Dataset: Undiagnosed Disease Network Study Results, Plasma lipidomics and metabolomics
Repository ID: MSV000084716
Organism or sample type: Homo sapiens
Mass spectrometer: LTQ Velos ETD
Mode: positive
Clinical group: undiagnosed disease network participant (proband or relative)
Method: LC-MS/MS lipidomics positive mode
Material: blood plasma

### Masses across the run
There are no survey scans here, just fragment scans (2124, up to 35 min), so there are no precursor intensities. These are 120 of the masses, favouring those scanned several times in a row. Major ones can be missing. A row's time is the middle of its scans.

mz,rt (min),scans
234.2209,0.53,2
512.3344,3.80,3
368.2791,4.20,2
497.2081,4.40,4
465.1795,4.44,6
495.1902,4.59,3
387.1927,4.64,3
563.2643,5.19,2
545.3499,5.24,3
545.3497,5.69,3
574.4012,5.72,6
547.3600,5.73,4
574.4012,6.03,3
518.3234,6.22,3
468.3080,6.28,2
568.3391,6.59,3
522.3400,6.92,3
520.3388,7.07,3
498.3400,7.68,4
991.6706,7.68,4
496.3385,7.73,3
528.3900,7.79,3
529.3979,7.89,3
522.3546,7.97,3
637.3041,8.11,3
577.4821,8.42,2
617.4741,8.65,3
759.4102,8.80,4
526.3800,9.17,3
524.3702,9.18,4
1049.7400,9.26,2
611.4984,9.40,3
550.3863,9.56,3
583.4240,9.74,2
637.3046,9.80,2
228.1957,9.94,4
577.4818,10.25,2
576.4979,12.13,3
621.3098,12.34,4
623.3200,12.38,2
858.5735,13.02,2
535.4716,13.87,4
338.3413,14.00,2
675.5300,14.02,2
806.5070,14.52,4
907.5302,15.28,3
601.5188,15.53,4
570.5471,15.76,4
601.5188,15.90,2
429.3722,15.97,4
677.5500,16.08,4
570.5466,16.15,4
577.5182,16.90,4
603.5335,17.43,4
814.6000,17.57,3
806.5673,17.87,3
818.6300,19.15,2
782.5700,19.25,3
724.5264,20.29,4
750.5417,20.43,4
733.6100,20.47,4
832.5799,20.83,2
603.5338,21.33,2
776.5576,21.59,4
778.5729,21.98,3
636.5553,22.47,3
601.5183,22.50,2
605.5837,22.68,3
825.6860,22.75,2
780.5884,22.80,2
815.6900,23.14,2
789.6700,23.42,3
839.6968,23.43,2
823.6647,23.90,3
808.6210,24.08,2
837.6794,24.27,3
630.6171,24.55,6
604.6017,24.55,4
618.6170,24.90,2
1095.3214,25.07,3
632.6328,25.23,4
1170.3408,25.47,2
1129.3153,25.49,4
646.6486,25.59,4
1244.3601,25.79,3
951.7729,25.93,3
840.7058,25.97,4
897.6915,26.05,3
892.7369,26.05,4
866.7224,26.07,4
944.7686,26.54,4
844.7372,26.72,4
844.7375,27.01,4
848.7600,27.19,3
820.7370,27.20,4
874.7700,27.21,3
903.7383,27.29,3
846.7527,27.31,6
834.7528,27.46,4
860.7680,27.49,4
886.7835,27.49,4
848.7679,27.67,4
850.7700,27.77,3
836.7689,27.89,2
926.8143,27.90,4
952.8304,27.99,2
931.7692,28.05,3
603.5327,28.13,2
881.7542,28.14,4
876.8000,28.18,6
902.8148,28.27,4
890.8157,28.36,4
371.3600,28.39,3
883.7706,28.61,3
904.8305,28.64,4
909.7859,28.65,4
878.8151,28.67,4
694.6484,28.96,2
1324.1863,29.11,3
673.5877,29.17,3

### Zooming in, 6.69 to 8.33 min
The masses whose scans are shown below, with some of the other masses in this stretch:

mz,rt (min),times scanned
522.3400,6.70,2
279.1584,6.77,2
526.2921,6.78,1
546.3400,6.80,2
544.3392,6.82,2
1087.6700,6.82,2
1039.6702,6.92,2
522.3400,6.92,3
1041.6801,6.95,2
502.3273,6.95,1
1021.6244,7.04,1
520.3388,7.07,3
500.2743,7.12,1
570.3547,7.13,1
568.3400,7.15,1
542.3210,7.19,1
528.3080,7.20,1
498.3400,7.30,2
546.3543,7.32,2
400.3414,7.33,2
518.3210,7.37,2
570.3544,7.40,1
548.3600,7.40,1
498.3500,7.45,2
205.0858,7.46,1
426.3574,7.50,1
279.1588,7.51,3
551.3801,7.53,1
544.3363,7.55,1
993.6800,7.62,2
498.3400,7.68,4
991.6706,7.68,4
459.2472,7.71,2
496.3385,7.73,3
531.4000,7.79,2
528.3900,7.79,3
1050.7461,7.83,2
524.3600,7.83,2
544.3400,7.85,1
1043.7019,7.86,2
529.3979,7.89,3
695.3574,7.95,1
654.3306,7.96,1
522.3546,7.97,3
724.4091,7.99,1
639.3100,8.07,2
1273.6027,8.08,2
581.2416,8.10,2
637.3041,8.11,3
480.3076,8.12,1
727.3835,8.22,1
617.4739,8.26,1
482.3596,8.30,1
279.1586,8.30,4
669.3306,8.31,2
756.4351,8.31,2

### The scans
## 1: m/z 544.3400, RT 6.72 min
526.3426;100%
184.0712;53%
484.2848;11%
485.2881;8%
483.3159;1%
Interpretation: Best ion formula, uncertain: C28H51NO7P+. A better scan would help confirm this. Some main peaks are unassigned, so the spectrum may be mixed.

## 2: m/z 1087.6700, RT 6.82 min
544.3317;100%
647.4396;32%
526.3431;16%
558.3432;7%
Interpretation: The ion is C56H101N2O14P2+. A better scan would help confirm this. Some main peaks are unassigned, so the spectrum may be mixed.

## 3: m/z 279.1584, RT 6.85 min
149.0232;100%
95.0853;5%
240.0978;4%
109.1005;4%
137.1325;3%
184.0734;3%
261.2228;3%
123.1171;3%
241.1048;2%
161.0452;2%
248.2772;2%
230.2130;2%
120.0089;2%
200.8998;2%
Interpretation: Assigned product ions: 149.0232 C8H5O3+, 95.0853 C7H11+. [M+H]+ of C16H22O4; a weak lead is Dibutyl phthalate, CCCCOC(=O)c1ccccc1C(=O)OCCCC or something close to it. Confidence 0.51. Likely class: Benzene and substituted derivatives.

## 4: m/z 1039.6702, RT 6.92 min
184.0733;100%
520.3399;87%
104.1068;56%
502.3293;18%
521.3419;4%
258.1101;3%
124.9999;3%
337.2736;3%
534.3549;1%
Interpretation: Fragment formulas: 184.0733 C5H15NO4P+, 104.1068 C5H14NO+. Best ion formula, uncertain: C52H101N2O14P2+. Confidence 0.84.

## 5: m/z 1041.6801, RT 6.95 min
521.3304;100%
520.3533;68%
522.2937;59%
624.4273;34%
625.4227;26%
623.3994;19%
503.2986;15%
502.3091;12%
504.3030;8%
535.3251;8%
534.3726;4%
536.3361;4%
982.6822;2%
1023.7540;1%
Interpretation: Best ion formula, uncertain: C52H101N2O14P2+. What was isolated is the M+2 isotope of that ion.

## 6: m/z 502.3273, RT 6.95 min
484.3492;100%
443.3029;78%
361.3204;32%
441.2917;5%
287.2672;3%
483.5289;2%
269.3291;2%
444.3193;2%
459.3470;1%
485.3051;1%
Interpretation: Best ion formula, uncertain: C26H49NO6P+. A better scan would help confirm this.

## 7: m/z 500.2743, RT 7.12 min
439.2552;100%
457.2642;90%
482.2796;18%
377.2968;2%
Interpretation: The ion is C23H44NNaO7P+. A better scan would help confirm this. Some main peaks are unassigned, so the spectrum may be mixed.

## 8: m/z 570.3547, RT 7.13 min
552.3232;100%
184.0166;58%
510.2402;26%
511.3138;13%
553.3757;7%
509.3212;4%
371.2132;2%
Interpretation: Likely the lipid LPC 22:5 (C30H52NO7P, [M+H]+). A better scan would help confirm this. Confidence 0.84.

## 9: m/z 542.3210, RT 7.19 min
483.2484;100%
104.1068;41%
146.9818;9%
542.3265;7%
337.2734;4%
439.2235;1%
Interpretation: Fragments: 483.2484 C23H41NaO7P+, 104.1068 C5H14NO+. Ion C26H50NNaO7P+, likely [M+Na]+ of C26H50NO7P; structure open. Confidence 0.99.

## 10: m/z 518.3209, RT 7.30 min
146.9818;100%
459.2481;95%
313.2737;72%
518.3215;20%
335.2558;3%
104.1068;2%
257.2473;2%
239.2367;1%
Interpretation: Assigned ions: 459.2481 C21H41NaO7P+, 313.2737 C19H37O3+, 146.9818 C2H5NaO4P+. A weak lead: LPC 16:0, C24H50NO7P, [M+Na]+. Confidence 0.64.

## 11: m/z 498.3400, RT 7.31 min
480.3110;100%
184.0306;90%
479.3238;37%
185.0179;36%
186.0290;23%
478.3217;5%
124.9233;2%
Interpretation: Best ion formula, uncertain: C27H48NO7+. A better scan would help confirm this.

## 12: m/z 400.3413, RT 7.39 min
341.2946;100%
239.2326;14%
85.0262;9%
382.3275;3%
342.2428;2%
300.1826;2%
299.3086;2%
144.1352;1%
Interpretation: Best ion formula, uncertain: C23H46NO4+. A better scan would help confirm this.

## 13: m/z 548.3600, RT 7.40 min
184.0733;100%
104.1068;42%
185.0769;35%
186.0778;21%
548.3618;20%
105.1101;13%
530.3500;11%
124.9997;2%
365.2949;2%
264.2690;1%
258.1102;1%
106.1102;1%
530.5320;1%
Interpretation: A weak lead: LPC 20:3, C28H52NO7P, [M+H]+. What was isolated is the M+2 isotope of that ion. Confidence 0.50.

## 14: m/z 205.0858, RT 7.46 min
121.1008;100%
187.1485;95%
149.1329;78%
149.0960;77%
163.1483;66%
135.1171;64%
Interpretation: Fragment formulas: 149.0960 C10H13O+, 121.1008 C9H13+. Best ion formula, uncertain: C12H13O3+.

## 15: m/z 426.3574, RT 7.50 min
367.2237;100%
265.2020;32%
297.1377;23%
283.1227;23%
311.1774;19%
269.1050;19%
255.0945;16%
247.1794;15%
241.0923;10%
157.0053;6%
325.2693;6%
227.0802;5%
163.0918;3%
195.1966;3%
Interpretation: The ion is C25H48NO4+. A better scan would help confirm this. Some main peaks are unassigned, so the spectrum may be mixed.

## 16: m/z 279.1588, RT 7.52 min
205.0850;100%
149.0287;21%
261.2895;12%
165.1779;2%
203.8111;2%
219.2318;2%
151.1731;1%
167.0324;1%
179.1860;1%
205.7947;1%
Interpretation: Ion C16H23O4+, likely [M+H]+ of C16H22O4; structure open. A better scan would help confirm this. Confidence 0.90.

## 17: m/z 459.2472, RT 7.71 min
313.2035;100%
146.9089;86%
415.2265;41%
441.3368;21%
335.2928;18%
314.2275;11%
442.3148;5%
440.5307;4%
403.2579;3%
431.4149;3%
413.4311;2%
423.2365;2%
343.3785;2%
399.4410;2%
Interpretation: Best ion formula, uncertain: C21H41NaO7P+. A better scan would help confirm this.

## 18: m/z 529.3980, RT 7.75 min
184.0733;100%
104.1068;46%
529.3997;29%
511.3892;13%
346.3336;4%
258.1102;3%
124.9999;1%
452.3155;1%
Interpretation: Tentative formulas, best first: C32H53N2O4+, score 0.82. The first would be C32H52N2O4 as [M+H]+. If C32H53N2O4+: peaks explained: 511.3892 C32H51N2O3+, 104.1068 C5H14NO+. Precursor loses H2O to 511.3892.

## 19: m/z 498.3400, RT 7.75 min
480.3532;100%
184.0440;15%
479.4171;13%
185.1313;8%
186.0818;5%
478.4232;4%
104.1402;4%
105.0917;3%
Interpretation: Best ion formula, uncertain: C27H48NO7+. A better scan would help confirm this. Some main peaks are unassigned, so the spectrum may be mixed.

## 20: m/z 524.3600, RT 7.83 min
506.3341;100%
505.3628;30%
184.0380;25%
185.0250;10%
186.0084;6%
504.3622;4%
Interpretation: Best ion formula, uncertain: C26H53NO7P+. What was isolated is the M+2 isotope of that ion.

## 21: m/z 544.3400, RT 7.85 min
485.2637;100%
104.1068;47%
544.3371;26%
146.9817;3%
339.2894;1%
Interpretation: Best ion formula, uncertain: C28H51NO7P+.

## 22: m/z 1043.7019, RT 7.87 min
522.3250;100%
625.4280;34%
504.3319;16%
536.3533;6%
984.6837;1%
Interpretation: The ion is C52H105N2O14P2+. A better scan would help confirm this. Some main peaks are unassigned, so the spectrum may be mixed.

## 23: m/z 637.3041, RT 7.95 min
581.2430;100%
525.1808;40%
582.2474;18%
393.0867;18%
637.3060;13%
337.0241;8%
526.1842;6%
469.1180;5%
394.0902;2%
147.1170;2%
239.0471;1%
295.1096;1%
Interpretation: Peaks explained: 581.2430 C29H43O8P2+, 525.1808 C25H35O8P2+. Best ion formula, uncertain: C33H51O8P2+. Confidence 0.58.
Candidates for C33H50O8P2 [M+H]+, with the chance of each:
  CC(C)(C)c1ccc(OP2(=O)OCC3(CO2)COP(=O)(Oc2ccc(C(C)(C)C)cc2C(C)(C)C)OC3)c(C(C)(C)C)c1 (47%)
  not listed (53%)

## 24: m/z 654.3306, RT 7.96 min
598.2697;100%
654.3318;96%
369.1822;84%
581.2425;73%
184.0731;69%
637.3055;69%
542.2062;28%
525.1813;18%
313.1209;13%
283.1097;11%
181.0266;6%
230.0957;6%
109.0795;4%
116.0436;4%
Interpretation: Best ion formula, uncertain: C33H54NO8P2+. A better scan would help confirm this. Confidence 0.79.

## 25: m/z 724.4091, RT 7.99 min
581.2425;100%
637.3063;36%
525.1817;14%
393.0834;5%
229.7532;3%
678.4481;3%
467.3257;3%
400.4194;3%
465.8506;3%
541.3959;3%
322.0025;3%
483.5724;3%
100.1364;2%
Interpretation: Tentative formulas, best first: C34H62NO15+, score 0.55. The first would be C34H58O15 as [M+NH4]+. If C34H62NO15+: assigned ions: 637.3063 C29H49O15+, 581.2425 C25H41O15+.

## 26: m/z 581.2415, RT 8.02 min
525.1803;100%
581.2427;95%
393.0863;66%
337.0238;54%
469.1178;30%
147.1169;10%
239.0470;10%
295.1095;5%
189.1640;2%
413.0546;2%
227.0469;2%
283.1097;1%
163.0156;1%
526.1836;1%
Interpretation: Tentative formulas, best first: C29H43O8P2+, score 0.18. Precursor loses C4H8 to 525.1803. Fragments with one fitting formula: 147.1169 C11H15+.

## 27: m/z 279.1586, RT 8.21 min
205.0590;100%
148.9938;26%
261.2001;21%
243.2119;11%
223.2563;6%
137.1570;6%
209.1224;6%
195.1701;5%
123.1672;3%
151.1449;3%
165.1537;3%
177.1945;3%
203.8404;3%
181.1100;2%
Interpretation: The ion is C16H23O4+. A better scan would help confirm this. Some main peaks are unassigned, so the spectrum may be mixed.

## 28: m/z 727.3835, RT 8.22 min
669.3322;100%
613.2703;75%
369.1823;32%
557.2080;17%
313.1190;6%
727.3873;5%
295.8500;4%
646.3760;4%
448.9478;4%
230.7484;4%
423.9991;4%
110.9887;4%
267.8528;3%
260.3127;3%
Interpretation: Tentative formulas, best first: C32H59N2O16+, score 0.12.

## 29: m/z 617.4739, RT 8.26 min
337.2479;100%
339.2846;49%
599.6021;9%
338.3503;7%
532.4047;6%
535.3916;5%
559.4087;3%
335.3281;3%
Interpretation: Best ion formula, uncertain: C36H66NaO6+. A better scan would help confirm this.

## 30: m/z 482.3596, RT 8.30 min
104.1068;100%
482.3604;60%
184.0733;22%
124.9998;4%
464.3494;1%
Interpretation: Fragments: 184.0733 C5H15NO4P+, 104.1068 C5H14NO+. Likely the lipid LPC O-16:0 (C24H52NO6P, [M+H]+). Confidence 0.84.

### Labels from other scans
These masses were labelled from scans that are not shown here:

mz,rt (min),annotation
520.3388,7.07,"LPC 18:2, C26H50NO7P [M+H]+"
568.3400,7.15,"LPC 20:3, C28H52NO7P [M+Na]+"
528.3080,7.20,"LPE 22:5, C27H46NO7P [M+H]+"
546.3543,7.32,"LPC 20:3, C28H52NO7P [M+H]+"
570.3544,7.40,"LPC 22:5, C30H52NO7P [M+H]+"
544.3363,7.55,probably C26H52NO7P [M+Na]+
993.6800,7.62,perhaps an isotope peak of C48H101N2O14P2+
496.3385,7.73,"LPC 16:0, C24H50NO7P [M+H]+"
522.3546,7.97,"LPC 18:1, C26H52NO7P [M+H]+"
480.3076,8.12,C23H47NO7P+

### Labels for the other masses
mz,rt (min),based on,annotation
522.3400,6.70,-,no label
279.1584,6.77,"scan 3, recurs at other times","tentatively Dibutyl phthalate or an isomer, C16H22O4 [M+H]+, usually a lab contaminant (perhaps background, or a peak's tail)"
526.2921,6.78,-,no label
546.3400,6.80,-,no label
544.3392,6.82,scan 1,tentatively C28H51NO7P+ (the spectrum may be mixed)
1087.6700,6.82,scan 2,probably C56H101N2O14P2+ (the spectrum may be mixed)
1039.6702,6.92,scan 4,tentatively C52H101N2O14P2+
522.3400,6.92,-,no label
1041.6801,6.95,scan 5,perhaps an isotope peak of C52H101N2O14P2+
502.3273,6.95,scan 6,tentatively C26H49NO6P+
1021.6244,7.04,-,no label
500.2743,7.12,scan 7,probably C23H44NNaO7P+ (the spectrum may be mixed)
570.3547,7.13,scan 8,"likely LPC 22:5, C30H52NO7P [M+H]+"
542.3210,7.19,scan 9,probably C26H50NO7P [M+Na]+
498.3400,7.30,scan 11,tentatively C27H48NO7+
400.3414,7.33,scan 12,tentatively C23H46NO4+
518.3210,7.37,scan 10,"tentatively LPC 16:0, C24H50NO7P [M+Na]+"
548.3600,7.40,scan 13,perhaps an isotope peak of C28H53NO7P+
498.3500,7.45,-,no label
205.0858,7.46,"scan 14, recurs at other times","tentatively C12H13O3+ (perhaps background, or a peak's tail)"
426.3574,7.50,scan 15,probably C25H48NO4+ (the spectrum may be mixed)
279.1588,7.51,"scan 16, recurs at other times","probably C16H22O4 [M+H]+ (perhaps background, or a peak's tail)"
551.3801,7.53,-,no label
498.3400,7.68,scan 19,tentatively C27H48NO7+ (the spectrum may be mixed)
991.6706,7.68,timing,probably [2M+H]+ of the molecule that gives 496.3385 (LPC 16:0)
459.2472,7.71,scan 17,tentatively C21H41NaO7P+
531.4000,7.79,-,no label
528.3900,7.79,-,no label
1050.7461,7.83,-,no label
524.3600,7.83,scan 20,perhaps an isotope peak of C26H53NO7P+
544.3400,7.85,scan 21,tentatively C28H51NO7P+
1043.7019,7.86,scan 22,probably C52H105N2O14P2+ (the spectrum may be mixed)
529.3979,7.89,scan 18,no label
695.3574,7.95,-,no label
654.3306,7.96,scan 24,tentatively C33H54NO8P2+
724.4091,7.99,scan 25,no label
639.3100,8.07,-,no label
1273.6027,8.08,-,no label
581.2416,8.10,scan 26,no label
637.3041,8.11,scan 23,tentatively C33H51O8P2+
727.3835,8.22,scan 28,no label
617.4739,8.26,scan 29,tentatively C36H66NaO6+
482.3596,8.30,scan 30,"likely LPC O-16:0, C24H52NO6P [M+H]+"
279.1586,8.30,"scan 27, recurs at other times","probably C16H23O4+ (the spectrum may be mixed) (perhaps background, or a peak's tail)"
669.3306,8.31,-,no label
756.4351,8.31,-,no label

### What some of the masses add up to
- At 7.73 min, 2 masses probably come from one molecule, LPC 16:0 (C24H50NO7P): 496.3385 [M+H]+ and 991.6706 [2M+H]+.